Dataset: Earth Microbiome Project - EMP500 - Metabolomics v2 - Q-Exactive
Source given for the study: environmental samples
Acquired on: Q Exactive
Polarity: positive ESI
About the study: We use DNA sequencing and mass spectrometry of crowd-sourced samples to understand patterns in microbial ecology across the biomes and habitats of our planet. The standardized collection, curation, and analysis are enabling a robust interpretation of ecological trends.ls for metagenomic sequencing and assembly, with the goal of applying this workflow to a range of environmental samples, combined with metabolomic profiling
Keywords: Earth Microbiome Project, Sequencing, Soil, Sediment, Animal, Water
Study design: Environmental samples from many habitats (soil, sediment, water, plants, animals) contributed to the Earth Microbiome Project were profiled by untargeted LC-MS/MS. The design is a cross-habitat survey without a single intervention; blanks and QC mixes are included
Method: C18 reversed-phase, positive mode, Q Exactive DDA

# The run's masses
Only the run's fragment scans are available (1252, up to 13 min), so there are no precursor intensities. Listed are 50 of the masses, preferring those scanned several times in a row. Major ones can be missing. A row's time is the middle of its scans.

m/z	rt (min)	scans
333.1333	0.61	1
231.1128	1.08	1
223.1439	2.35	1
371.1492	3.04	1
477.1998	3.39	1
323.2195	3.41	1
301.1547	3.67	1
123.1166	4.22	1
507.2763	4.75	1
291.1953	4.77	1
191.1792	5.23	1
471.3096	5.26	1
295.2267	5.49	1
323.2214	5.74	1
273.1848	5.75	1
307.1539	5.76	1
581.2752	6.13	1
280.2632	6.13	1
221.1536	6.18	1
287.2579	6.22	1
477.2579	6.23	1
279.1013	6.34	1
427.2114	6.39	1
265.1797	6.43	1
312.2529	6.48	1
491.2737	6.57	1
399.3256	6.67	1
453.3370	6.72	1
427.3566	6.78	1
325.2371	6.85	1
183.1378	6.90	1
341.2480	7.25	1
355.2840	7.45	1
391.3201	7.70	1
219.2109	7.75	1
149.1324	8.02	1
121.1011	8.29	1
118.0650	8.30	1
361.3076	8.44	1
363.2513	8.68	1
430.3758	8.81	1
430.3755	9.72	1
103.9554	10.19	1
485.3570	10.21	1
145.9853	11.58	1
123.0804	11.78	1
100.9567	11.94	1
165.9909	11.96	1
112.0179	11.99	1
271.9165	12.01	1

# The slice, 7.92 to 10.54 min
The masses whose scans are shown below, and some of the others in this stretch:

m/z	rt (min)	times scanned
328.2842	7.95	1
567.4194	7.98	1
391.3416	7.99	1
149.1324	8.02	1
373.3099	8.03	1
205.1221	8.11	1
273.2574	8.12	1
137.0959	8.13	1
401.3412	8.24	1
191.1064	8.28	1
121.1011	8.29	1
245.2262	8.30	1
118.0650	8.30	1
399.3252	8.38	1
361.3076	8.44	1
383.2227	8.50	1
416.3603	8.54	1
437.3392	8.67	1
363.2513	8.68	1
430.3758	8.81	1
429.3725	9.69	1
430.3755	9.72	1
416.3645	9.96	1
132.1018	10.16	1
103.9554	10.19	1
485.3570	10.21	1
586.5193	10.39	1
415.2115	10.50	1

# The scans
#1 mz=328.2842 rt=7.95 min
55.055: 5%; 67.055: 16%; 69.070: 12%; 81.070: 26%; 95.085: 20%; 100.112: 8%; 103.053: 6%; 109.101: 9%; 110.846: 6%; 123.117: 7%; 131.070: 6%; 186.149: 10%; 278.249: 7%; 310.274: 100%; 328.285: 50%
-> The ion is C19H38NO3+. Confidence 0.99.
Peak formulas, by exact mass: 55.055 C4H7+ | 67.055 C5H7+ | 69.070 C5H9+ | 81.070 C6H9+ | 95.085 C7H11+ | 100.112 C6H14N+ | 109.101 C8H13+ | 123.117 C9H15+ | 131.070 C6H11O3+ | 186.149 C10H20NO2+ | 310.274 C19H36NO2+ | 328.285 C19H38NO3+ (precursor)
Structure candidates for C19H37NO3 [M+H]+, most likely first: CCCCCCC(O)CC1NC1CCCCCCCC(=O)OC: 6% | methyl 12-(5-hydroxy-6-methylpiperidin-2-yl)dodecanoate, COC(=O)CCCCCCCCCCCC1CCC(O)C(C)N1: 4% | something else: 90%

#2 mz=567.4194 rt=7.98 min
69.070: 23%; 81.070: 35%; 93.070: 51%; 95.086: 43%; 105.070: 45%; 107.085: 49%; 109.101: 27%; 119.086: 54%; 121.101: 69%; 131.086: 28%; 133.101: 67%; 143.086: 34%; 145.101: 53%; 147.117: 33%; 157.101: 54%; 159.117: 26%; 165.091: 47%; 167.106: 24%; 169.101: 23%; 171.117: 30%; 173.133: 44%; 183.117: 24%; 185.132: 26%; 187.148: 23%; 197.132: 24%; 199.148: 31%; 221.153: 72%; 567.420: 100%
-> Ion C40H55O2+, likely [M+H]+ of C40H54O2; structure open. Confidence 0.79. Likely class: Prenol lipids.
Peak formulas, by exact mass: 69.070 C5H9+ | 81.070 C6H9+ | 93.070 C7H9+ | 95.086 C7H11+ | 105.070 C8H9+ | 107.085 C8H11+ | 109.101 C8H13+ | 119.086 C9H11+ | 131.086 C10H11+ | 143.086 C11H11+ | 157.101 C12H13+ | 159.117 C12H15+ | 165.091 C10H13O2+ | 167.106 C10H15O2+ | 169.101 C13H13+ | 171.117 C13H15+ | 173.133 C13H17+ | 183.117 C14H15+ | 185.132 C14H17+ | 187.148 C14H19+ | 197.132 C15H17+ | 199.148 C15H19+ | 221.153 C14H21O2+ | 567.420 C40H55O2+ (precursor)
Structure candidates for C40H54O2 [M+H]+, most likely first: Diatoxanthin, CC(C#CC1=C(C)CC(O)CC1(C)C)=CC=CC(C)=CC=CC=C(C)C=CC=C(C)C=CC1=C(C)CC(O)CC1(C)C: 7% | CC(C#CC1=C(C)CCCC1(C)C)=CC=CC(C)=CC=CC=C(C)C=CC=C(C)C=CC12OC(CC1(C)C)CC2(C)O (in silico): 3% | something else: 90%

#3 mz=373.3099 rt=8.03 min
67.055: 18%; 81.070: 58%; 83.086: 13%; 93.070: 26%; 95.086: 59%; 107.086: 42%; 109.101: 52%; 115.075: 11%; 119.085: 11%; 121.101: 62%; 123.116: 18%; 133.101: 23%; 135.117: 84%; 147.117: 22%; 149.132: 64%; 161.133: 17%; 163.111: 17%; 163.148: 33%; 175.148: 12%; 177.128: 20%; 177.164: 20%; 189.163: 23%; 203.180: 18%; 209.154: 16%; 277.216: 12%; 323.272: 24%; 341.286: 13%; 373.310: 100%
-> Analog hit: Lithocholic acid | CC(CCC(=O)O)C1CCC2C3CCC4CC(O)CCC4(C)C3CCC12C | [M+H-H2O]+ | delta +14.0157 | +CH2. Ion formula C25H41O2+. Probably one more CH2 (methylated form or homolog); the site is not known.
Peak formulas, by exact mass: 67.055 C5H7+ | 81.070 C6H9+ | 83.086 C6H11+ | 93.070 C7H9+ | 95.086 C7H11+ | 107.086 C8H11+ | 109.101 C8H13+ | 115.075 C6H11O2+ | 119.085 C9H11+ | 123.116 C9H15+ | 149.132 C11H17+ | 161.133 C12H17+ | 163.111 C11H15O+ | 163.148 C12H19+ | 175.148 C13H19+ | 177.128 C12H17O+ | 177.164 C13H21+ | 189.163 C14H21+ | 203.180 C15H23+ | 209.154 C13H21O2+ | 373.310 C25H41O2+ (precursor)

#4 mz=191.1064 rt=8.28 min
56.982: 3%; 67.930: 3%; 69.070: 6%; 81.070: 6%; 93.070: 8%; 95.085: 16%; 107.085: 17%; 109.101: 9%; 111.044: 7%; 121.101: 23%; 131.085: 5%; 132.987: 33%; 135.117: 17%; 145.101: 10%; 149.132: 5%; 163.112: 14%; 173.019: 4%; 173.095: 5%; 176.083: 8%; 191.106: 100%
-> The ion is C12H15O2+. Confidence 1.00.
Peak formulas, by exact mass: 69.070 C5H9+ | 81.070 C6H9+ | 93.070 C7H9+ | 95.085 C7H11+ | 107.085 C8H11+ | 109.101 C8H13+ | 111.044 C6H7O2+ | 131.085 C10H11+ | 163.112 C11H15O+ | 173.095 C12H13O+ | 176.083 C11H12O2+• | 191.106 C12H15O2+ (precursor)

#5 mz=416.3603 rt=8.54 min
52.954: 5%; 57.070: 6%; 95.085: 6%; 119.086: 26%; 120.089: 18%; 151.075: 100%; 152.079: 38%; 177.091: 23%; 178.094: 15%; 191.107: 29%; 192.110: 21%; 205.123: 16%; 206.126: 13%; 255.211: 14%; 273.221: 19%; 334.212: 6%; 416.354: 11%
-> The ion is C28H47O2+. The selected precursor is its M+1 isotope peak. Confidence 0.96.

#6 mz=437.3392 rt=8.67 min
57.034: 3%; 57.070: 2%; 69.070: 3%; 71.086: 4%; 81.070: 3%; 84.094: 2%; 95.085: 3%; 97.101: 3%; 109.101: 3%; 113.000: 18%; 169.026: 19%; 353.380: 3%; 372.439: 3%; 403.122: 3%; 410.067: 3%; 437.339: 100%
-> The ion is C28H46NaO2+. Confidence 0.93. Likely class: Steroids and steroid derivatives. Another ion of the same compound would help confirm this.
Peak formulas, by exact mass: 57.034 C3H5O+ | 57.070 C4H9+ | 69.070 C5H9+ | 71.086 C5H11+ | 81.070 C6H9+ | 95.085 C7H11+ | 97.101 C7H13+ | 109.101 C8H13+ | 169.026 C9H6NaO2+ | 437.339 C28H46NaO2+ (precursor)

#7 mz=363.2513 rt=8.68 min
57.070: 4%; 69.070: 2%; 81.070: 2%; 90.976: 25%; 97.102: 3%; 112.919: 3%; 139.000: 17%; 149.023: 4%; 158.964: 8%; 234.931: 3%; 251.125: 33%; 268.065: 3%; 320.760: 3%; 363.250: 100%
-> Ion C20H36NaO4+, likely [M+Na]+ of C20H36O4; structure open. Confidence 0.97. Likely class: Fatty Acyls.
Peak formulas, by exact mass: 57.070 C4H9+ | 69.070 C5H9+ | 81.070 C6H9+ | 139.000 C4H4NaO4+ | 251.125 C12H20NaO4+ | 363.250 C20H36NaO4+ (precursor)

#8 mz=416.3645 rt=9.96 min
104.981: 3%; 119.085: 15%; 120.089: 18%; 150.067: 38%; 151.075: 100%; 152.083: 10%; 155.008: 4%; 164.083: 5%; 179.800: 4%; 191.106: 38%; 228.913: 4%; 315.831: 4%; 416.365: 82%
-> Low-mass fragments fit 151.075 C9H11O2+, 119.085 C9H11+.

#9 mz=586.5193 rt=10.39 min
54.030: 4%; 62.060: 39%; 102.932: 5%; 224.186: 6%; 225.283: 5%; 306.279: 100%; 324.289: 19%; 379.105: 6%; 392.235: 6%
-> Ion C38H68NO3+, likely [M+H]+ of C38H67NO3; structure open. Confidence 0.89. Likely class: Fatty Acyls.
Peak formulas, by exact mass: 62.060 C2H8NO+ | 306.279 C20H36NO+ | 324.289 C20H38NO2+
Structure candidates for C38H67NO3 [M+H]+, most likely first: CCCCCC=CCC=CCCCCCCCC(=O)NCCOC(=O)CCCCCCCC=CCC=CCCCCC (in silico): 17% | CCCCCC=CCC=CCCCCCCCC(=O)N(CCO)C(=O)CCCCCCCC=CCC=CCCCCC: 14% | something else: 69%

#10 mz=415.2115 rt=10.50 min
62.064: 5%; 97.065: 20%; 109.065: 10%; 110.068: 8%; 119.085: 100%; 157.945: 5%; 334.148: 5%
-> Ion formula probably C24H31O6+. Confidence 0.86.
Peak formulas, by exact mass: 97.065 C6H9O+ | 109.065 C7H9O+ | 119.085 C9H11+

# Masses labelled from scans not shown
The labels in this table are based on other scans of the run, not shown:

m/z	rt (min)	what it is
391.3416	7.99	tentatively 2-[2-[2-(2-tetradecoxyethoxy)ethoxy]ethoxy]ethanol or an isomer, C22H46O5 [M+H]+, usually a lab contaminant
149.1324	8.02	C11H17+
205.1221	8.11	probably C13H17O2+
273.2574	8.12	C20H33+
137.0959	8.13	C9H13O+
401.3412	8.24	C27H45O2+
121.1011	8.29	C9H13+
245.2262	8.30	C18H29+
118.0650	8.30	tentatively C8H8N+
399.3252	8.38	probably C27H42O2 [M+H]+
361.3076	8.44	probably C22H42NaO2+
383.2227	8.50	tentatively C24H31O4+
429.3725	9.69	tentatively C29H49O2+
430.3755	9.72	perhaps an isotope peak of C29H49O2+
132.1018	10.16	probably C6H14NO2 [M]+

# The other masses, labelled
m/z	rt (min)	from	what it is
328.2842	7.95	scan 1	C19H38NO3+
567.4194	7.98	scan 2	probably C40H54O2 [M+H]+
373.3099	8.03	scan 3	C25H41O2+
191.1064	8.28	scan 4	C12H15O2+
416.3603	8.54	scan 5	perhaps an isotope peak of C28H47O2+
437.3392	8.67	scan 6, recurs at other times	probably C28H46NaO2+ (perhaps background, or a peak's tail)
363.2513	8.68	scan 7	probably C20H36O4 [M+Na]+
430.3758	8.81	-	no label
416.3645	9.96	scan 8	no label
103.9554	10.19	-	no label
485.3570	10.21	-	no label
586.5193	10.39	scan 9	probably C38H67NO3 [M+H]+
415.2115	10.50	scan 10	tentatively C24H31O6+